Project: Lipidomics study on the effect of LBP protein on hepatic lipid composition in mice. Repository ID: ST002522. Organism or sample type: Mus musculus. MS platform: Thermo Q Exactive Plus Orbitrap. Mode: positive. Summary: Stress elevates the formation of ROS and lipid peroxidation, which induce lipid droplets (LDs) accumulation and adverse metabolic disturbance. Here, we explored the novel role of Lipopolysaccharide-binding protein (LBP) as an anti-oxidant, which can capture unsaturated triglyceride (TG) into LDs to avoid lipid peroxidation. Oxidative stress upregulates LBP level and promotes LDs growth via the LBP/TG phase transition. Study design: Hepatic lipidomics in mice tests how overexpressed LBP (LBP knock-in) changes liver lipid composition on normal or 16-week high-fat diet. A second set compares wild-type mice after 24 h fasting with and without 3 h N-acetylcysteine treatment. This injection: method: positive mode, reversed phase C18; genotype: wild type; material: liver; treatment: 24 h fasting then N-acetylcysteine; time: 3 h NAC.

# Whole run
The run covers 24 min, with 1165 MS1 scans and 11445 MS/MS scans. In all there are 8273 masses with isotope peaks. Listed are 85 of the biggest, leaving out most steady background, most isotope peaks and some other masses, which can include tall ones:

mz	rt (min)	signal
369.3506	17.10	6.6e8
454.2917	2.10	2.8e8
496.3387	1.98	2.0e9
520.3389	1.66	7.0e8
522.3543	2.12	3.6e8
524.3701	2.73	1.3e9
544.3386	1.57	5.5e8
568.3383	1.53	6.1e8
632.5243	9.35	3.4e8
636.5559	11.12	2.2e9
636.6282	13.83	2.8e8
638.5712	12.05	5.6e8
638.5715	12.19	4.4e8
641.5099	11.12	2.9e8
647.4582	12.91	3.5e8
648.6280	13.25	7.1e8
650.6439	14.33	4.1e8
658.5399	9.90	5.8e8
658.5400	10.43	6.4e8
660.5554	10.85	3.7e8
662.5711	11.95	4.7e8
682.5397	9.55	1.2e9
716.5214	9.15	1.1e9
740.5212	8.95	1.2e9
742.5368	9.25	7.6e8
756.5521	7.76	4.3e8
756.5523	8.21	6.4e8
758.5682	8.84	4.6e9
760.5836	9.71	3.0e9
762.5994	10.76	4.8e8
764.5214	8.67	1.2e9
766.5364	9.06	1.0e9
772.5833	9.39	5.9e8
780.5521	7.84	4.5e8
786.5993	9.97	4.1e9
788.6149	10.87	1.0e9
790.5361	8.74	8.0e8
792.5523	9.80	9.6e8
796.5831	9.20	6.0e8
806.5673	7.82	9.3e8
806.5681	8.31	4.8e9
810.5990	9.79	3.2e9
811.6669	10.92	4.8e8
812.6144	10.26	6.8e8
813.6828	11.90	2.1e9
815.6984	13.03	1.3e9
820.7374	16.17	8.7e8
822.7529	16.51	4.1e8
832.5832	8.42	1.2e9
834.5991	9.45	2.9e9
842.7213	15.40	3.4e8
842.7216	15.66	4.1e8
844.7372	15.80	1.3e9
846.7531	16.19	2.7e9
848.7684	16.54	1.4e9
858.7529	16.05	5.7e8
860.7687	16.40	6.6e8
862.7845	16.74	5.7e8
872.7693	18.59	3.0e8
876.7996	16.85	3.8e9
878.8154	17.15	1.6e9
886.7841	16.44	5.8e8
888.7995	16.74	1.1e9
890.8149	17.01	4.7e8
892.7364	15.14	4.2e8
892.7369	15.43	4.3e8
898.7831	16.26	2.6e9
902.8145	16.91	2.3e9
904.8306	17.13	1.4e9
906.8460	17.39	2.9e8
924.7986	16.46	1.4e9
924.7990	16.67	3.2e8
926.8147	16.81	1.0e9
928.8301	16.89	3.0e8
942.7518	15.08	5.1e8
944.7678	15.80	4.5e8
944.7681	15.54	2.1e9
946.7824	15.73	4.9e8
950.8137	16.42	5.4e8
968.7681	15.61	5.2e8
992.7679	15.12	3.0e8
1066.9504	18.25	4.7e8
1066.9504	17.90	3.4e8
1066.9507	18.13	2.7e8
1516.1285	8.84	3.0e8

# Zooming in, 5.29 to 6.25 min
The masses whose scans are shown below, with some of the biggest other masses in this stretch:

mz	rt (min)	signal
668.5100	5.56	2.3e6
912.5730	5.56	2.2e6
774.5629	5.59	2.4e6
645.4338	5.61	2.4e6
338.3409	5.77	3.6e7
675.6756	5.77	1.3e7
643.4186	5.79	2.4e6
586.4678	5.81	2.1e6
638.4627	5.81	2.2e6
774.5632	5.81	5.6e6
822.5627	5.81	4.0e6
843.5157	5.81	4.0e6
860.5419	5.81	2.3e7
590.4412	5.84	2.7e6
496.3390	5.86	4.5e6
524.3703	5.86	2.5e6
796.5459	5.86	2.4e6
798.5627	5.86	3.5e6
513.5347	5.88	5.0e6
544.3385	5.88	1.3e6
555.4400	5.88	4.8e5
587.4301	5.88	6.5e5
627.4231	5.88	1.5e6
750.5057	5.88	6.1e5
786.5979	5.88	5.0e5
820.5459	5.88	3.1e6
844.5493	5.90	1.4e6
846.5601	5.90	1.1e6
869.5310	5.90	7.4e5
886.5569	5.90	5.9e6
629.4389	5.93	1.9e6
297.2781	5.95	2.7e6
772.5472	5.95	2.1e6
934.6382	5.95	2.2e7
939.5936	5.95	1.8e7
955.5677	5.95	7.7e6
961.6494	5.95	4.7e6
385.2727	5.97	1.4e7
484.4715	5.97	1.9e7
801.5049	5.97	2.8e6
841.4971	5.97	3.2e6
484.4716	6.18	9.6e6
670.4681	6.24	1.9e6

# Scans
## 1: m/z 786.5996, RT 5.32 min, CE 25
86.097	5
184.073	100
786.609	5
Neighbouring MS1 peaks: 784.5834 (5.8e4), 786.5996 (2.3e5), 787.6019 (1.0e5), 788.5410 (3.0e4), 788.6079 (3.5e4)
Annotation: PC 36:2, C44H84NO8P, [M+H]+; phosphatidylcholine by its class-specific fragments.
Annotated peaks: 786.609 precursor; 184.073 C5H15NO4P+; 86.097 C5H12N+

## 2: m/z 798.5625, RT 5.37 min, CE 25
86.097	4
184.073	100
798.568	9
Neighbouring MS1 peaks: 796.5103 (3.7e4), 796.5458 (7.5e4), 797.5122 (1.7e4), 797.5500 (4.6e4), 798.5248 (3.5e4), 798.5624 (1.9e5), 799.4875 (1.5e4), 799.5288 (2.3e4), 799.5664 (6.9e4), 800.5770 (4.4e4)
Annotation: Lipid PC 36:4;O (C44H80NO9P, [M+H]+); chains and positions are not fixed. Estimated probability 0.98.
Annotated peaks: 798.568 precursor; 184.073 C5H15NO4P+; 86.097 C5H12N+

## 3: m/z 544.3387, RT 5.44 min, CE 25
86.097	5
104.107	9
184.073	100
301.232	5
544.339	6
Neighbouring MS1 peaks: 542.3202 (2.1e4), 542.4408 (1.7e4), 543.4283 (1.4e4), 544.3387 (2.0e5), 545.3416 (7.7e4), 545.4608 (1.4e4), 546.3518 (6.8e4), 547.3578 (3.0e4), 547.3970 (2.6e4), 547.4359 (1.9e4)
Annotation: lysophosphatidylcholine; LPC 20:4; C28H50NO7P; [M+H]+.
Annotated peaks: 544.339 precursor; 184.073 C5H15NO4P+; 104.107 C5H14NO+; 86.097 C5H12N+

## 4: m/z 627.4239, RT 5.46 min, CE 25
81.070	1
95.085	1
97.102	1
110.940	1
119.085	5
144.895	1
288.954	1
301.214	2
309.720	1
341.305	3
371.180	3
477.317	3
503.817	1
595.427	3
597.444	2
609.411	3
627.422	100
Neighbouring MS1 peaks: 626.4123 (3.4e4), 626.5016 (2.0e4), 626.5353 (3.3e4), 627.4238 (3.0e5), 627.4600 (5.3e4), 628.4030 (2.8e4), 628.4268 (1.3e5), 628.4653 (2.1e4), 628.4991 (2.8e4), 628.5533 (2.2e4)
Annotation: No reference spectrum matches. No formula scored well. Low-mass fragments fit 119.085 C9H11+, 97.102 C7H13+, 95.085 C7H11+, 81.070 C6H9+.

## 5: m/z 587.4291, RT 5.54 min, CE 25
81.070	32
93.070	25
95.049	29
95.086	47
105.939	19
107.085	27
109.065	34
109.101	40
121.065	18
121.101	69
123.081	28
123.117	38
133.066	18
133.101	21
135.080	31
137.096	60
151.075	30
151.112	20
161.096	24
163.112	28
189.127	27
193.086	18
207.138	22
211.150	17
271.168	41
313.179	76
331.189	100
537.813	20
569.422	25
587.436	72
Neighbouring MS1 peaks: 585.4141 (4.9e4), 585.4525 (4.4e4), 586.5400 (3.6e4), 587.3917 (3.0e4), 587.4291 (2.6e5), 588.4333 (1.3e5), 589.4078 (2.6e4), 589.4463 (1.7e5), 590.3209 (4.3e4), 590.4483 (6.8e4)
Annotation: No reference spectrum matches. Formula candidates: C34H60NaO6+ 0.09. Losses from the precursor: H2O to 569.422. Low-mass fragments fit 151.112 C10H15O+, 137.096 C9H13O+, 133.101 C10H13+, 123.117 C9H15+, 123.081 C8H11O+, 121.101 C9H13+, 121.065 C8H9O+, 109.101 C8H13+, 109.065 C7H9O+, 107.085 C8H11+, 95.086 C7H11+, 95.049 C6H7O+, 93.070 C7H9+, 81.070 C6H9+.

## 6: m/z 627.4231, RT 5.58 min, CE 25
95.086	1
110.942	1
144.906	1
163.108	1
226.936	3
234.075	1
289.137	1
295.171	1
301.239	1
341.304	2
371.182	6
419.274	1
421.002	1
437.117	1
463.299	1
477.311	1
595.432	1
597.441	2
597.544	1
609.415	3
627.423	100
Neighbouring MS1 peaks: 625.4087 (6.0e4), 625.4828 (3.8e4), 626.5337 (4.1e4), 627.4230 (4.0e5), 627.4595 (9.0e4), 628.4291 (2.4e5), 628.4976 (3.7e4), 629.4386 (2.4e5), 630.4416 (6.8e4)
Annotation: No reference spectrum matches. No formula scored well. Losses from the precursor: H2O to 609.415. Low-mass fragments fit 163.108 C6H15N2O3+, 95.086 C7H11+.

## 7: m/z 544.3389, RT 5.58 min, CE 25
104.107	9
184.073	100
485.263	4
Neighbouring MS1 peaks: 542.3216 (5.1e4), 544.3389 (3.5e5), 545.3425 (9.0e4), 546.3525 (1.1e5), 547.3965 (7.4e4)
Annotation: Likely the lipid LPC 20:4 (C28H50NO7P, [M+H]+). Estimated probability 0.88.
Annotated peaks: 184.073 C5H15NO4P+; 104.107 C5H14NO+

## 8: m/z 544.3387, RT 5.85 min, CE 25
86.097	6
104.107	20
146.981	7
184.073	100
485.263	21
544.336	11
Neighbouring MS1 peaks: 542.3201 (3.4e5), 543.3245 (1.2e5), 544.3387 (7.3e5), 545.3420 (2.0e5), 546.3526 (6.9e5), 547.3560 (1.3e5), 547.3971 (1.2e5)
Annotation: Lipid LPC 20:4 (C28H50NO7P, [M+H]+); chains and positions are not fixed. Estimated probability 0.90.
Annotated peaks: 544.336 precursor; 184.073 C5H15NO4P+; 104.107 C5H14NO+; 86.097 C5H12N+

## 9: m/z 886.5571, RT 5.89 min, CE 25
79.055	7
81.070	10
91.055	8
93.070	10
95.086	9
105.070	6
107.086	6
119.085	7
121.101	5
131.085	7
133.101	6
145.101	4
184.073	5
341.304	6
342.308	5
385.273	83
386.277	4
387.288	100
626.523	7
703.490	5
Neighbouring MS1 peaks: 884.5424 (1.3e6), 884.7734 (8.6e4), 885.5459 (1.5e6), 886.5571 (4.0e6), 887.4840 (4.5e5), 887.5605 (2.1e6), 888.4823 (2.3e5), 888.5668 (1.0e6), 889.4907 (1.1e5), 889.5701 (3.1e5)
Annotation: Ion formula C50H81NO10P+; adduct and structure open.

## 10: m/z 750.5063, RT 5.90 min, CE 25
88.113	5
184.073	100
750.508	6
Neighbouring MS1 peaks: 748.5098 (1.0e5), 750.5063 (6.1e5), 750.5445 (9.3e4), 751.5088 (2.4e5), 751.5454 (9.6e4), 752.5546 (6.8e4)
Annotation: Level 3: PC 34:6 | C42H72NO8P | [M+H]+.
Annotated peaks: 750.508 precursor; 184.073 C5H15NO4P+; 88.113 C5H14N+

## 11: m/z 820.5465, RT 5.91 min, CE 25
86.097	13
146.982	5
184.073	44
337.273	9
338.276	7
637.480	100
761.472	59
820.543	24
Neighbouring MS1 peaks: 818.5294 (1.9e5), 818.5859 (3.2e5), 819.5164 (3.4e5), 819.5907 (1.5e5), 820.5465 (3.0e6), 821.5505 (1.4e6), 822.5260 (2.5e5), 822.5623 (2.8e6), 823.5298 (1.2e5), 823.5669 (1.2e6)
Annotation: This mass peaks at the same time as that of scan 2, and together they fit one molecule, C44H80NO9P, as [M+H]+ there and [M+Na]+ here. Likely the lipid PC 36:4;O (C44H80NO9P, [M+Na]+). Another ion of the same compound would help confirm this. Estimated probability 0.78.
Annotated peaks: 820.543 precursor; 761.472 C41H71NaO9P+ (loss of C3H9N); 146.982 C2H5NaO4P+; 86.097 C5H12N+

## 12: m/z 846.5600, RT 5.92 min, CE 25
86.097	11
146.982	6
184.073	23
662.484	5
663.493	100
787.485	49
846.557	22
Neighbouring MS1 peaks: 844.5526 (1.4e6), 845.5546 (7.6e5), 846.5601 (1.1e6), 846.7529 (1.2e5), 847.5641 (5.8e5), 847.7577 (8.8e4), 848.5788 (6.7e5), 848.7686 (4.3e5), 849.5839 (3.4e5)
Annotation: Lipid PC 38:5;O (C46H82NO9P, [M+Na]+); chains and positions are not fixed. Estimated probability 0.92.
Annotated peaks: 846.557 precursor; 146.982 C2H5NaO4P+; 86.097 C5H12N+

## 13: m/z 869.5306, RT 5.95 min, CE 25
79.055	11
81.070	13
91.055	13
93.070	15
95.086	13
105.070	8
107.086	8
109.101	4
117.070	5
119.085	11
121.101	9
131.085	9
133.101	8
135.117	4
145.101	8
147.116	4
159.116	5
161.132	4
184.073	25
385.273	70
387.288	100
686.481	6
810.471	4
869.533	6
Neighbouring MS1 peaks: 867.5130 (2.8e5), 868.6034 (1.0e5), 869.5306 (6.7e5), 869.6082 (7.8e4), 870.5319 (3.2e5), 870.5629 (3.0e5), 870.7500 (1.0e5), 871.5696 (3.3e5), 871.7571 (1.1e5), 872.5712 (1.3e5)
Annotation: Best ion formula, uncertain: C50H78O10P+. Estimated probability 0.68.
Annotated peaks: 869.533 precursor; 161.132 C12H17+; 147.116 C11H15+; 145.101 C11H13+; 135.117 C10H15+; 133.101 C10H13+; 131.085 C10H11+; 121.101 C9H13+; 119.085 C9H11+; 117.070 C9H9+; 109.101 C8H13+; 107.086 C8H11+; 105.070 C8H9+; 95.086 C7H11+; 93.070 C7H9+; 91.055 C7H7+; 81.070 C6H9+; 79.055 C6H7+

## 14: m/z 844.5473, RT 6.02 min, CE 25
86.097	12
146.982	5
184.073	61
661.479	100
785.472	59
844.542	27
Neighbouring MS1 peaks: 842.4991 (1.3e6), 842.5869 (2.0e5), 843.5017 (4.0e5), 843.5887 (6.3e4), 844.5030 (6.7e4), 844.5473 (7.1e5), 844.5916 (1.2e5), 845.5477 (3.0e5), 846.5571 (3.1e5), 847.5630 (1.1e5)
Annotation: Likely the lipid PC 38:6;O (C46H80NO9P, [M+Na]+). Estimated probability 0.78.
Annotated peaks: 844.542 precursor; 785.472 C43H71NaO9P+ (loss of C3H9N); 146.982 C2H5NaO4P+; 86.097 C5H12N+

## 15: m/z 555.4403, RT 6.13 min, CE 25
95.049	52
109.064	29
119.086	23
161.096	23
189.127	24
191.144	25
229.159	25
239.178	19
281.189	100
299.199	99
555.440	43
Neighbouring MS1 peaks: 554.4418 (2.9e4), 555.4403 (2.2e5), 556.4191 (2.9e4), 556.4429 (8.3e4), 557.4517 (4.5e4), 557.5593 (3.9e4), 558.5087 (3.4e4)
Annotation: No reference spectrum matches. No formula scored well. Low-mass fragments fit 119.086 C9H11+, 95.049 C6H7O+.

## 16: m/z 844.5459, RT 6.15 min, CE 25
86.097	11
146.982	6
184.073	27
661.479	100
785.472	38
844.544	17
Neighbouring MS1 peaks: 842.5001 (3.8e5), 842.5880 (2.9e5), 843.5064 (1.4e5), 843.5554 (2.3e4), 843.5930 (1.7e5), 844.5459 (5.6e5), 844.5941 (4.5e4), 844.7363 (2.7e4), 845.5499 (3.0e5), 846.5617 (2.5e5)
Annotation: Likely the lipid PC 38:6;O (C46H80NO9P, [M+Na]+). Estimated probability 0.80.
Annotated peaks: 844.544 precursor; 785.472 C43H71NaO9P+ (loss of C3H9N); 146.982 C2H5NaO4P+; 86.097 C5H12N+

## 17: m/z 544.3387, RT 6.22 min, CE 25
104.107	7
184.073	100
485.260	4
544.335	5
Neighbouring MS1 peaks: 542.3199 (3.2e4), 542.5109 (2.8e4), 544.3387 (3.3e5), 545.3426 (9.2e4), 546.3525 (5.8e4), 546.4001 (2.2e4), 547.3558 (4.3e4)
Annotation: Lipid: LPC 20:4 (C28H50NO7P, [M+H]+).
Annotated peaks: 544.335 precursor; 184.073 C5H15NO4P+; 104.107 C5H14NO+

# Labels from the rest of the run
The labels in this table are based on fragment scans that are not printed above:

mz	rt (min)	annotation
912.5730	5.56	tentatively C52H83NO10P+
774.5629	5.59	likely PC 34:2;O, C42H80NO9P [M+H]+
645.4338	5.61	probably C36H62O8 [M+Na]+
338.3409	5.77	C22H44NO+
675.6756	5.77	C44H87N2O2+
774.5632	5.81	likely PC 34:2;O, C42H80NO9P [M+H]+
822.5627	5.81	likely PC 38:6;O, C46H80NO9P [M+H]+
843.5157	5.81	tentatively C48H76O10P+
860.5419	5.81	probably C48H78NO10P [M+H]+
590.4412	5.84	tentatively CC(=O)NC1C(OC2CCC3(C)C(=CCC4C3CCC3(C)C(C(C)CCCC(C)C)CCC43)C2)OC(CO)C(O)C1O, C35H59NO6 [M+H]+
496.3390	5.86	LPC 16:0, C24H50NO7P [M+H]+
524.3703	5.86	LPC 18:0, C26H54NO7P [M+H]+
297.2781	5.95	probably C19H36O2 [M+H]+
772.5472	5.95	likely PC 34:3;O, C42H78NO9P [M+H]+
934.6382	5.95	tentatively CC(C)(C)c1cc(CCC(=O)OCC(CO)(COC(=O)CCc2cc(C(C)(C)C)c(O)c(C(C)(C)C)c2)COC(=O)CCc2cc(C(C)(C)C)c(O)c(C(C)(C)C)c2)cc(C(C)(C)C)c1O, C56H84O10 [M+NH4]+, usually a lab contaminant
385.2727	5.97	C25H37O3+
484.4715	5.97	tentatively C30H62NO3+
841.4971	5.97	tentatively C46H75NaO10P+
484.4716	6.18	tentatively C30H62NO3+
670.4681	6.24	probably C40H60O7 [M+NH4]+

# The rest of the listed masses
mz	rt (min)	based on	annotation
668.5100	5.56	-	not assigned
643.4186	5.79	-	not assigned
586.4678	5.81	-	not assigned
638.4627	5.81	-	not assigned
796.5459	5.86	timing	probably [M+Na]+ of the molecule that gives 774.5632 (likely PC 34:2;O)
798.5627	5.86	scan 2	PC 36:4;O, C44H80NO9P [M+H]+
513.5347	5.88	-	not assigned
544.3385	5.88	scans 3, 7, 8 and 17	LPC 20:4, C28H50NO7P [M+H]+
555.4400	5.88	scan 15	not assigned
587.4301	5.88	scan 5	not assigned
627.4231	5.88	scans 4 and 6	not assigned
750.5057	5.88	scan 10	PC 34:6, C42H72NO8P [M+H]+
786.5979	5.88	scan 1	PC 36:2, C44H84NO8P [M+H]+
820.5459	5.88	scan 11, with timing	probably [M+Na]+ of the molecule that gives 798.5627 (PC 36:4;O)
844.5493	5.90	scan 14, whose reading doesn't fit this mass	not assigned
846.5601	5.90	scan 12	PC 38:5;O, C46H82NO9P [M+Na]+
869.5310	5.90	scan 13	tentatively C50H78O10P+
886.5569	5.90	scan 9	probably C50H81NO10P+
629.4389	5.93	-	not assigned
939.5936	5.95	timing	probably [M+Na]+ of the molecule that gives 934.6382 (C56H84O10), usually a lab contaminant
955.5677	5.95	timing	probably [M+K]+ of the molecule that gives 934.6382 (C56H84O10), usually a lab contaminant
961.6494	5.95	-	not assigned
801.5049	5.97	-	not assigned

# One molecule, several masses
- At 5.81 min, 2 masses probably come from one molecule, likely PC 34:2;O (C42H80NO9P): 774.5632 [M+H]+ and 796.5459 [M+Na]+.
- At 5.86 min, 2 masses probably come from one molecule, PC 36:4;O (C44H80NO9P): 798.5627 [M+H]+ and 820.5459 [M+Na]+.
- At 5.95 min, 3 masses probably come from one molecule, tentatively CC(C)(C)c1cc(CCC(=O)OCC(CO)(COC(=O)CCc2cc(C(C)(C)C)c(O)c(C(C)(C)C)c2)COC(=O)CCc2cc(C(C)(C)C)c(O)c(C(C)(C)C)c2)cc(C(C)(C)C)c1O (C56H84O10), usually a lab contaminant: 934.6382 [M+NH4]+, 939.5936 [M+Na]+ and 955.5677 [M+K]+.